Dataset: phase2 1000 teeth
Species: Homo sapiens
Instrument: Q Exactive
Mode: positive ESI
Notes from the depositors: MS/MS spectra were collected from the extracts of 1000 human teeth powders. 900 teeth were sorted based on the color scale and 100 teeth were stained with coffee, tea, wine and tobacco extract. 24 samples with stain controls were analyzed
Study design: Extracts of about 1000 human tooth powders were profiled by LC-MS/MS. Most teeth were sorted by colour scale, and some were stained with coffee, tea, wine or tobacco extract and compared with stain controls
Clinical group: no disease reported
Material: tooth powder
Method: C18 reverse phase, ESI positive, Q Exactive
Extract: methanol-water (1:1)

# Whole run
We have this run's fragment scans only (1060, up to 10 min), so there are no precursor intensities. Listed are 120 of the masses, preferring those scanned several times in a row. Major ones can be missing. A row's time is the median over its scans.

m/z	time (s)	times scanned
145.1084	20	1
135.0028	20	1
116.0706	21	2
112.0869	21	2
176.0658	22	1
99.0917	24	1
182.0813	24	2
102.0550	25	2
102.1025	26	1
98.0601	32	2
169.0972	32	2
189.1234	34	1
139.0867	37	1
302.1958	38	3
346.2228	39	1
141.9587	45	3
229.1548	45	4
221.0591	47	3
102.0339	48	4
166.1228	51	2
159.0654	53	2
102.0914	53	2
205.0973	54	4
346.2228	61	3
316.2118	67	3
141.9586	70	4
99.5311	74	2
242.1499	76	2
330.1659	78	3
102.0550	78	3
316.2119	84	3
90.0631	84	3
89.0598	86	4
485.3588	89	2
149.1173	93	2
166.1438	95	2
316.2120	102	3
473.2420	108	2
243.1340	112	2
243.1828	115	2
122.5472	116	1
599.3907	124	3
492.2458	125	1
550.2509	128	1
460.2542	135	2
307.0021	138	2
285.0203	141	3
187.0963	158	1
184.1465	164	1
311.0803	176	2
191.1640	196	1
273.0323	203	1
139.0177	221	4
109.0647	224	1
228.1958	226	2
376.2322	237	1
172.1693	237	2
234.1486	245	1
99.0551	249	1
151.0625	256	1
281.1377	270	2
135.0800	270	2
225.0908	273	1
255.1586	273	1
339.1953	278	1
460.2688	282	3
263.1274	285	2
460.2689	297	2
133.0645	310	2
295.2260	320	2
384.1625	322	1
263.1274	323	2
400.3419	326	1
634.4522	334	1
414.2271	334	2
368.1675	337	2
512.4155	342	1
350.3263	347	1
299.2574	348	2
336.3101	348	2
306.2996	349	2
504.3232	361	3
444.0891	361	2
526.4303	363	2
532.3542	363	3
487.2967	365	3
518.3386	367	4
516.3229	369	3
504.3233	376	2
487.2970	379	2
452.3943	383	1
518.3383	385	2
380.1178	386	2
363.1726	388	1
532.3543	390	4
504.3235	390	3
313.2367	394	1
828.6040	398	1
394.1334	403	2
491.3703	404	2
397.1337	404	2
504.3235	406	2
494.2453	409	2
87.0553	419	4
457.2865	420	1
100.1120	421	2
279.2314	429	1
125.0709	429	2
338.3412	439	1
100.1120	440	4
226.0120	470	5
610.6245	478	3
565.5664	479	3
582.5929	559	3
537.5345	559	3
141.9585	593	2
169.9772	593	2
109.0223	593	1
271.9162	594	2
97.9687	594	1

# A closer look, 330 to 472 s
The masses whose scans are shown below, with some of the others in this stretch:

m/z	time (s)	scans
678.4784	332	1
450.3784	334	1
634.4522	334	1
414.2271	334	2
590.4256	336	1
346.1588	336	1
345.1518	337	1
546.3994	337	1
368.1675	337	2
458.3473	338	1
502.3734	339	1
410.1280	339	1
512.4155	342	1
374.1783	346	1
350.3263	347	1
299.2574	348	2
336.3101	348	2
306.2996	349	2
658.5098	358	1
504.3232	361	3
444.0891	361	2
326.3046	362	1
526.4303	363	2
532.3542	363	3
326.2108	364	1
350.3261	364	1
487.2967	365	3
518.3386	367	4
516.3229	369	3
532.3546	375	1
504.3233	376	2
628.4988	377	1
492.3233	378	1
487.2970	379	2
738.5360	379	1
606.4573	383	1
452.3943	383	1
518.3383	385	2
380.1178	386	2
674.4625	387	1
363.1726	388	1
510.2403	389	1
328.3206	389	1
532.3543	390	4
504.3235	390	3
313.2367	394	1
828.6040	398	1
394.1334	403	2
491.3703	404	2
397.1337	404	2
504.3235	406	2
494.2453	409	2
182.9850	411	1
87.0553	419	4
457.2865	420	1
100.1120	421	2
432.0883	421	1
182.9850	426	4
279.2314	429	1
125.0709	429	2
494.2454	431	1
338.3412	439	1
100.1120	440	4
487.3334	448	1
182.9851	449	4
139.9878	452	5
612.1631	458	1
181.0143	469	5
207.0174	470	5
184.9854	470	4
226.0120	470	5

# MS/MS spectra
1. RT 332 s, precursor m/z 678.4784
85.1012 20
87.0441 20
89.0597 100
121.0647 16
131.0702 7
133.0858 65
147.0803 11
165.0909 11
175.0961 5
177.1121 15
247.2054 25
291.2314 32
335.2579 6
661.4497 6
Tentatively CCCCCCCCCc1ccc(OCCOCCOCCOCCOCCOCCOCCOCCOCCOCCO)cc1 or a related isomer (C35H64O11, [M+NH4]+). Estimated probability 0.52. Likely class: Phenol ethers.
Peak formulas, by exact mass:
  85.1012 C6H13+
  87.0441 C4H7O2+
  89.0597 C4H9O2+
  121.0647 C8H9O+
  131.0702 C6H11O3+
  133.0858 C6H13O3+
  147.0803 C10H11O+
  165.0909 C10H13O2+
  175.0961 C8H15O4+
  177.1121 C8H17O4+
  247.2054 C17H27O+
  291.2314 C19H31O2+
  335.2579 C21H35O3+
  661.4497 C35H65O11+ (loss of NH3)
Structure candidates for C35H64O11 [M+NH4]+, most likely first:
  0.18 CCCCCCCCCc1ccc(OCCOCCOCCOCCOCCOCCOCCOCCOCCOCCO)cc1
  0.14 CCCCCCC(C)(C)c1ccc(OCCOCCOCCOCCOCCOCCOCCOCCOCCOCCO)cc1
  0.06 CC(C)CC(C)CC(C)c1ccc(OCCOCCOCCOCCOCCOCCOCCOCCOCCOCCO)cc1
  0.62 none of these

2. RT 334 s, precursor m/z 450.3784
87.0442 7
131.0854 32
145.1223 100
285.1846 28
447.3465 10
Best ion formula, uncertain: C24H52NO6+. A better scan would help confirm this. Estimated probability 0.87.
Peak formulas, by exact mass:
  87.0442 C4H7O2+
  131.0854 C10H11+
  145.1223 C8H17O2+

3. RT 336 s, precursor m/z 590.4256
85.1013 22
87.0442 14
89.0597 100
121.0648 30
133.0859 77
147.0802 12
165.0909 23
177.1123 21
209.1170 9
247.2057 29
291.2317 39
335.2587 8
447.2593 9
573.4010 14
Tentatively CCCCCCCCCc1ccc(OCCOCCOCCOCCOCCOCCOCCOCCO)cc1 or a related isomer (C31H56O9, [M+NH4]+). Estimated probability 0.52. Likely class: Phenol ethers.
Peak formulas, by exact mass:
  85.1013 C6H13+
  87.0442 C4H7O2+
  121.0648 C8H9O+
  147.0802 C10H11O+
  165.0909 C10H13O2+
  209.1170 C12H17O3+
  247.2057 C17H27O+
  291.2317 C19H31O2+
  447.2593 C22H39O9+ (loss of C9H21N)
  573.4010 C31H57O9+ (loss of NH3)
Structure candidates for C31H56O9 [M+NH4]+, most likely first:
  0.30 CCCCCCCCCc1ccc(OCCOCCOCCOCCOCCOCCOCCOCCO)cc1
  0.20 CCCCCCC(C)(C)c1ccc(OCCOCCOCCOCCOCCOCCOCCOCCO)cc1
  0.50 none of these

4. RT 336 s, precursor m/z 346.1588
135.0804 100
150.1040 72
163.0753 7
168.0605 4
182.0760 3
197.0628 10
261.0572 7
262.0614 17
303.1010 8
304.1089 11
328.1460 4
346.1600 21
Ranked ion formulas (unconfirmed): C18H24N3O2S+ 0.58. The first would be C18H23N3O2S as [M+H]+. Assuming C18H24N3O2S+: assigned product ions: 197.0628 C10H13O2S+, 163.0753 C10H11O2+, 135.0804 C9H11O+.

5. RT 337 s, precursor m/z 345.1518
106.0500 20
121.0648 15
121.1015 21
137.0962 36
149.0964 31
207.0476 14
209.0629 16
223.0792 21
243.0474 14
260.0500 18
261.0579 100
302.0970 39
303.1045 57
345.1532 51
Best ion formula, uncertain: C20H25O3S+. Estimated probability 0.59.
Peak formulas, by exact mass:
  121.0648 C8H9O+
  121.1015 C9H13+
  137.0962 C9H13O+
  149.0964 C10H13O+ (loss of C10H12O2S)
  207.0476 C11H11O2S+ (loss of C9H14O)
  209.0629 C11H13O2S+ (loss of C9H12O)
  223.0792 C12H15O2S+ (loss of C8H10O)
  243.0474 C14H11O2S+ (loss of C6H14O)
  260.0500 C14H12O3S+•
  261.0579 C14H13O3S+ (loss of C6H12)
  302.0970 C17H18O3S+•
  303.1045 C17H19O3S+ (loss of C3H6)
  345.1532 C20H25O3S+ precursor

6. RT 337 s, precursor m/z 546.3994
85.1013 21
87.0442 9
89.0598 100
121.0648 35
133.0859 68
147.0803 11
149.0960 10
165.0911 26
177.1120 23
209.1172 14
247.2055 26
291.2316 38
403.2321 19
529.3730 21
Tentatively CCCCCCCCCc1ccc(OCCOCCOCCOCCOCCOCCOCCO)cc1 or a related isomer (C29H52O8, [M+NH4]+). Estimated probability 0.52. Likely class: Benzene and substituted derivatives.
Peak formulas, by exact mass:
  85.1013 C6H13+
  87.0442 C4H7O2+
  121.0648 C8H9O+
  147.0803 C10H11O+
  149.0960 C10H13O+
  165.0911 C10H13O2+
  209.1172 C12H17O3+
  247.2055 C17H27O+
  291.2316 C19H31O2+
  403.2321 C20H35O8+ (loss of C9H21N)
  529.3730 C29H53O8+ (loss of NH3)
Structure candidates for C29H52O8 [M+NH4]+, most likely first:
  0.22 CCCCCCCCCc1ccc(OCCOCCOCCOCCOCCOCCOCCO)cc1
  0.18 CCCCCCC(C)(C)c1ccc(OCCOCCOCCOCCOCCOCCOCCO)cc1
  0.60 none of these

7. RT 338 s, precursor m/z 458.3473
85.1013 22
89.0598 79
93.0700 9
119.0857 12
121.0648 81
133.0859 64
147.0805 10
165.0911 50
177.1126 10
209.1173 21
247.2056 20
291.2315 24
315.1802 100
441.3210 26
Likely formula C25H44O6 ([M+NH4]+, ion C25H48NO6+). Estimated probability 1.00.
Peak formulas, by exact mass:
  85.1013 C6H13+
  93.0700 C7H9+
  119.0857 C9H11+
  121.0648 C8H9O+
  147.0805 C10H11O+
  165.0911 C10H13O2+
  209.1173 C12H17O3+
  247.2056 C17H27O+
  315.1802 C16H27O6+ (loss of C9H21N)
  441.3210 C25H45O6+ (loss of NH3)
Structure candidates for C25H44O6 [M+NH4]+, most likely first:
  0.28 CCCCCCC(C)(C)c1ccc(OCCOCCOCCOCCOCCO)cc1
  0.14 CCCCCCCCCc1ccc(OCCOCCOCCOCCOCCO)cc1
  0.58 none of these

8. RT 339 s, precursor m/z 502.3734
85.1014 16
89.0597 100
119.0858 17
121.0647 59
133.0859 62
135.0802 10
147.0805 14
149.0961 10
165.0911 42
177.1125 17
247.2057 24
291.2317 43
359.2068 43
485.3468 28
Likely formula C27H48O7 ([M+NH4]+, ion C27H52NO7+). Estimated probability 1.00.
Peak formulas, by exact mass:
  85.1014 C6H13+
  119.0858 C9H11+
  121.0647 C8H9O+
  135.0802 C9H11O+
  147.0805 C10H11O+
  149.0961 C10H13O+
  165.0911 C10H13O2+
  247.2057 C17H27O+
  359.2068 C18H31O7+ (loss of C9H21N)
  485.3468 C27H49O7+ (loss of NH3)
Structure candidates for C27H48O7 [M+NH4]+, most likely first:
  0.21 CCCCCCC(C)(C)c1ccc(OCCOCCOCCOCCOCCOCCO)cc1
  0.14 CCCCCCCCCc1ccc(OCCOCCOCCOCCOCCOCCO)cc1
  0.65 none of these

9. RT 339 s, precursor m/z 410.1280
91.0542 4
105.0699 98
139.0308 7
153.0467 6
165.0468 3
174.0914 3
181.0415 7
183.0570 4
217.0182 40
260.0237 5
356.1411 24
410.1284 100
Likely formula C21H25Cl2NO3 ([M+H]+, ion C21H26Cl2NO3+). Estimated probability 0.87.
Peak formulas, by exact mass:
  91.0542 C7H7+
  105.0699 C8H9+
  139.0308 C8H8Cl+
  153.0467 C9H10Cl+
  181.0415 C10H10ClO+
  183.0570 C10H12ClO+
  217.0182 C10H11Cl2O+ (loss of C11H15NO2)
  260.0237 C11H12Cl2NO2+ (loss of C10H14O)
  356.1411 C21H23ClNO2+
  410.1284 C21H26Cl2NO3+ precursor

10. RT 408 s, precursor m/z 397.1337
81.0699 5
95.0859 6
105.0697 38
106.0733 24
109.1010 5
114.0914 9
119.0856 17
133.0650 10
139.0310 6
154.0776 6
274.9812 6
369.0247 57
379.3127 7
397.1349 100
Fragments with one fitting formula: 119.0856 C9H11+, 114.0914 C6H12NO+, 109.1010 C8H13+, 105.0697 C8H9+, 95.0859 C7H11+, 81.0699 C6H9+.

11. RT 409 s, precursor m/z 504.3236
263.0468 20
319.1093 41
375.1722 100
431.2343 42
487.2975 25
Tentatively CC(C)(C)c1cc2c(c(C(C)(C)C)c1)OP(=O)(O)Oc1c(cc(C(C)(C)C)cc1C(C)(C)C)C2 (C29H43O4P, [M+NH4]+). Estimated probability 0.63.
Peak formulas, by exact mass:
  263.0468 C13H12O4P+
  319.1093 C17H20O4P+ (loss of C12H27N)
  375.1722 C21H28O4P+ (loss of C8H19N)
  431.2343 C25H36O4P+ (loss of C4H11N)
  487.2975 C29H44O4P+ (loss of NH3)
Structure candidates for C29H43O4P [M+NH4]+, most likely first:
  0.63 CC(C)(C)c1cc2c(c(C(C)(C)C)c1)OP(=O)(O)Oc1c(cc(C(C)(C)C)cc1C(C)(C)C)C2
  0.37 none of these

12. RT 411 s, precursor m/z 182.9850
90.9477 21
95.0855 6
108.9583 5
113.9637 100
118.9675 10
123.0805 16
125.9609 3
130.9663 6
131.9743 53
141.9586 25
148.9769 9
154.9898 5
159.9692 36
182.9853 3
Reads as inorganic or metal-containing ion. Estimated probability 0.80.

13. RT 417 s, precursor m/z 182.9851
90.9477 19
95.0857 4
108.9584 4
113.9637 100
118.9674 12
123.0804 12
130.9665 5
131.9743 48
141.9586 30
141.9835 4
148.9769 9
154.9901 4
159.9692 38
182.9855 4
Reads as inorganic or metal-containing ion. Estimated probability 0.80.

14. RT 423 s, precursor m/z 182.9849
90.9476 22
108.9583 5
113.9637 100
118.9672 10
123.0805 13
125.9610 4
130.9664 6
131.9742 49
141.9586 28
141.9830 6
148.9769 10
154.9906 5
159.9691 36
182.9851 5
Reads as inorganic or metal-containing ion. Estimated probability 0.80.

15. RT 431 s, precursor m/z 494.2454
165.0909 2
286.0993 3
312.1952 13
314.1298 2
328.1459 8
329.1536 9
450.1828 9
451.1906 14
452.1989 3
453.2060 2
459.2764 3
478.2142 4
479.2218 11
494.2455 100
Precursor loses C3H6 to 452.1989. Ranked ion formulas (unconfirmed): C30H37ClNO3+ 0.10.

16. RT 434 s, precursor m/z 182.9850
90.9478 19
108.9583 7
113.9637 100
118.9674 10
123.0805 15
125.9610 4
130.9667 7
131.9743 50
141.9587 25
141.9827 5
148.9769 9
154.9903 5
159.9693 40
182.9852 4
Reads as inorganic or metal-containing ion. Estimated probability 0.80.

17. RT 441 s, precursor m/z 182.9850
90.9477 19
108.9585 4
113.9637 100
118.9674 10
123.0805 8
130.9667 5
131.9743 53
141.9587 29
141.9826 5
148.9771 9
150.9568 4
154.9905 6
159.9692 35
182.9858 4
Reads as inorganic or metal-containing ion. Estimated probability 0.80.

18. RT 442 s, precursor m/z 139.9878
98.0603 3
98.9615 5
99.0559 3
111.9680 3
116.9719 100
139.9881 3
Reads as inorganic or metal-containing ion. A better scan would help confirm this. Estimated probability 0.78.

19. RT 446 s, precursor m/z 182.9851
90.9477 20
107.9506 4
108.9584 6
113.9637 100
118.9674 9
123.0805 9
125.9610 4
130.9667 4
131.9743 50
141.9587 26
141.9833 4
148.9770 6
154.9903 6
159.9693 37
Reads as inorganic or metal-containing ion. Estimated probability 0.80.

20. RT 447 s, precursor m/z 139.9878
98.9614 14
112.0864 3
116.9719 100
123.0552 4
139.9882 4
Reads as inorganic or metal-containing ion. A better scan would help confirm this. Estimated probability 0.78.

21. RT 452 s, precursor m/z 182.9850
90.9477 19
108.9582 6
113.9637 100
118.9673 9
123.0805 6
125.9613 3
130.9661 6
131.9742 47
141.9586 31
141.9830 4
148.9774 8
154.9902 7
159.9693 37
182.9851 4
Reads as inorganic or metal-containing ion. Estimated probability 0.80.

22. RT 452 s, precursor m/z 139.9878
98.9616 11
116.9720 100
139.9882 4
Reads as inorganic or metal-containing ion. A better scan would help confirm this. Estimated probability 0.78.

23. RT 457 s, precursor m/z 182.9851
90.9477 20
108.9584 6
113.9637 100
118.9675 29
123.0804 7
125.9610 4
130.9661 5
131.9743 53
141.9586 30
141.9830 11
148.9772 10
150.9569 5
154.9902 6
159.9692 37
Reads as inorganic or metal-containing ion. Estimated probability 0.80.

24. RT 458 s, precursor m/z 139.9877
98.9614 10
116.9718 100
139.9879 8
Reads as inorganic or metal-containing ion. Estimated probability 0.80.

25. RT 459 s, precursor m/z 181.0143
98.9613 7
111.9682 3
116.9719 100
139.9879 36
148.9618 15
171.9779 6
Reads as inorganic or metal-containing ion. Estimated probability 0.80.

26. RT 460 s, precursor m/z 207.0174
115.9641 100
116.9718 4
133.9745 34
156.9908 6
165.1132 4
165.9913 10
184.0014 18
Reads as inorganic or metal-containing ion. A better scan would help confirm this. Estimated probability 0.78.

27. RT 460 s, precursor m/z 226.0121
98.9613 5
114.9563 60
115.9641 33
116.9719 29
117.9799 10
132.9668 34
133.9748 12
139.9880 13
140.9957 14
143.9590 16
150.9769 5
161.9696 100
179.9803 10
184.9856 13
Reads as inorganic or metal-containing ion. Estimated probability 0.80.

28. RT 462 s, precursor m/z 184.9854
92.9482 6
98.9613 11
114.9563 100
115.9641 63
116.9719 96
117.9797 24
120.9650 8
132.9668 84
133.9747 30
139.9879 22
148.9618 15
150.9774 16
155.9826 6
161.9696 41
Reads as inorganic or metal-containing ion. Estimated probability 0.80.

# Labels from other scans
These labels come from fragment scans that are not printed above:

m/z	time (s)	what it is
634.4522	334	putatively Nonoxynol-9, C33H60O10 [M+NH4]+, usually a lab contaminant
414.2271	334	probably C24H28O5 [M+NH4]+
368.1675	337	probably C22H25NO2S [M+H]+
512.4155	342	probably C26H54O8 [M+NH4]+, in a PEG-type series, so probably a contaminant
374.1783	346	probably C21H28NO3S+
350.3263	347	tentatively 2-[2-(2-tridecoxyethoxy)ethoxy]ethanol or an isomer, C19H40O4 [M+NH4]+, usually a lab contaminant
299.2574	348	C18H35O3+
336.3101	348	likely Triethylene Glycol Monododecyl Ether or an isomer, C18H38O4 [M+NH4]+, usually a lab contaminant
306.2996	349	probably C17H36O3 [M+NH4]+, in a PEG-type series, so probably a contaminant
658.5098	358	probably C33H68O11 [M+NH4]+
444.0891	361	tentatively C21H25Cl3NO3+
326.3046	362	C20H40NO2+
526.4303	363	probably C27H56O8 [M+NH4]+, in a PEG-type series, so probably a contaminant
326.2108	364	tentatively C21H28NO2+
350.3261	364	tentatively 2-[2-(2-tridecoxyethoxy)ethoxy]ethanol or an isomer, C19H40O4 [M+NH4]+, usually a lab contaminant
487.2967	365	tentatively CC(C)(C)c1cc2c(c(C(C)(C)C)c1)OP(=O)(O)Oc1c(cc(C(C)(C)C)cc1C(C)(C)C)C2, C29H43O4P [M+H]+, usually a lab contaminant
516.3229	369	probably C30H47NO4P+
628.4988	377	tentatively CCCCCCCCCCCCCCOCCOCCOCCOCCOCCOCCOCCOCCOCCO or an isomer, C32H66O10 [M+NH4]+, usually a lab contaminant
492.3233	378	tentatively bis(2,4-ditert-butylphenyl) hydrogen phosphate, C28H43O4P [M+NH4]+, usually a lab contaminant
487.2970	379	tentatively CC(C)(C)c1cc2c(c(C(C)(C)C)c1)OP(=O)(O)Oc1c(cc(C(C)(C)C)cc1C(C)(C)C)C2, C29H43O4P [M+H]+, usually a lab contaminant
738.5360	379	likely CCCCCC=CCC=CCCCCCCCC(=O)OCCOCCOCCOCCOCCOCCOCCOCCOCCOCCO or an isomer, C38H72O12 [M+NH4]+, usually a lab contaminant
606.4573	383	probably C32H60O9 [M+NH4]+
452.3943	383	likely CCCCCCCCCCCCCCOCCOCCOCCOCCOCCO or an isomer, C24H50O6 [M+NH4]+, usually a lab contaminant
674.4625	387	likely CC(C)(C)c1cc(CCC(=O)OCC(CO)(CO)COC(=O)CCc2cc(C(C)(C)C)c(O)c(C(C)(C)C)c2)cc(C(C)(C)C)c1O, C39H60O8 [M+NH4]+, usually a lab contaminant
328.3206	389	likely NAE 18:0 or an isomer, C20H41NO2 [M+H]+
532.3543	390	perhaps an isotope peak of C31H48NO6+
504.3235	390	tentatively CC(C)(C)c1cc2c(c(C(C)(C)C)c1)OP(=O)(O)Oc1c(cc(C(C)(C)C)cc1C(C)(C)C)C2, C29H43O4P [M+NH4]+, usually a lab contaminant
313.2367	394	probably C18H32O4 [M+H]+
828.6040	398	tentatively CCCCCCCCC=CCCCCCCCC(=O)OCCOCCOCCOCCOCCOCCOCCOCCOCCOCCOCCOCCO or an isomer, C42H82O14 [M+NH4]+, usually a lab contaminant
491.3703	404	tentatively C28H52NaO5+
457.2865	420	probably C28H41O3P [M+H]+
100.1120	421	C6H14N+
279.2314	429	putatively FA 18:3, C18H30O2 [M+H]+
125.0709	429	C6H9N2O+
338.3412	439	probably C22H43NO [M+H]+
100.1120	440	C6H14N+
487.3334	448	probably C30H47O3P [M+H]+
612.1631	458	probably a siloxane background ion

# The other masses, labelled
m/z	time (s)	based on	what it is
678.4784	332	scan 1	tentatively CCCCCCCCCc1ccc(OCCOCCOCCOCCOCCOCCOCCOCCOCCOCCO)cc1 or an isomer, C35H64O11 [M+NH4]+, usually a lab contaminant
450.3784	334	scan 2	tentatively C24H52NO6+
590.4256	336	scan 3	tentatively CCCCCCCCCc1ccc(OCCOCCOCCOCCOCCOCCOCCOCCO)cc1 or an isomer, C31H56O9 [M+NH4]+, usually a lab contaminant
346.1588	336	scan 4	unassigned
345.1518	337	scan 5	tentatively C20H25O3S+
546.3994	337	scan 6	tentatively CCCCCCCCCc1ccc(OCCOCCOCCOCCOCCOCCOCCO)cc1 or an isomer, C29H52O8 [M+NH4]+, usually a lab contaminant
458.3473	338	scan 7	probably C25H44O6 [M+NH4]+, in a PEG-type series, so probably a contaminant
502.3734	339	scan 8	probably C27H48O7 [M+NH4]+, in a PEG-type series, so probably a contaminant
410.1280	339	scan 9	probably C21H25Cl2NO3 [M+H]+
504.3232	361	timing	probably [M+NH4]+ of the molecule that gives 487.2967 (C29H43O4P), usually a lab contaminant
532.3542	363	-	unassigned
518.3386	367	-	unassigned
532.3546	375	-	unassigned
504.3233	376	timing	probably [M+NH4]+ of the molecule that gives 487.2970 (C29H43O4P), usually a lab contaminant
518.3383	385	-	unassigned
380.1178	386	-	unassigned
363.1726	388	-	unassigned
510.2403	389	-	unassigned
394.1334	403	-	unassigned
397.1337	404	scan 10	unassigned
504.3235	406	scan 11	tentatively CC(C)(C)c1cc2c(c(C(C)(C)C)c1)OP(=O)(O)Oc1c(cc(C(C)(C)C)cc1C(C)(C)C)C2, C29H43O4P [M+NH4]+, usually a lab contaminant
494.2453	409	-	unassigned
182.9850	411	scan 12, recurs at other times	probably an inorganic or metal-containing ion (perhaps background, or a peak's tail)
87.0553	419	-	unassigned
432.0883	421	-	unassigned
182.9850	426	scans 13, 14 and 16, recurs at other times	probably an inorganic or metal-containing ion (perhaps background, or a peak's tail)
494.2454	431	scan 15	unassigned
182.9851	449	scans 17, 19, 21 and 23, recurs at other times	probably an inorganic or metal-containing ion (perhaps background, or a peak's tail)
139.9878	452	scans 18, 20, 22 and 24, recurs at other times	probably an inorganic or metal-containing ion (perhaps background, or a peak's tail)
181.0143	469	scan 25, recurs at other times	probably an inorganic or metal-containing ion (perhaps background, or a peak's tail)
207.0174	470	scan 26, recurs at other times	probably an inorganic or metal-containing ion (perhaps background, or a peak's tail)
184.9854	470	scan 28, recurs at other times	probably an inorganic or metal-containing ion (perhaps background, or a peak's tail)
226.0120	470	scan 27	probably an inorganic or metal-containing ion

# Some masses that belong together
- At 365 s, 2 masses probably come from one molecule, tentatively CC(C)(C)c1cc2c(c(C(C)(C)C)c1)OP(=O)(O)Oc1c(cc(C(C)(C)C)cc1C(C)(C)C)C2 (C29H43O4P), usually a lab contaminant: 487.2967 [M+H]+ and 504.3232 [M+NH4]+.
- At 379 s, 2 masses probably come from one molecule, tentatively CC(C)(C)c1cc2c(c(C(C)(C)C)c1)OP(=O)(O)Oc1c(cc(C(C)(C)C)cc1C(C)(C)C)C2 (C29H43O4P), usually a lab contaminant: 487.2970 [M+H]+ and 504.3233 [M+NH4]+.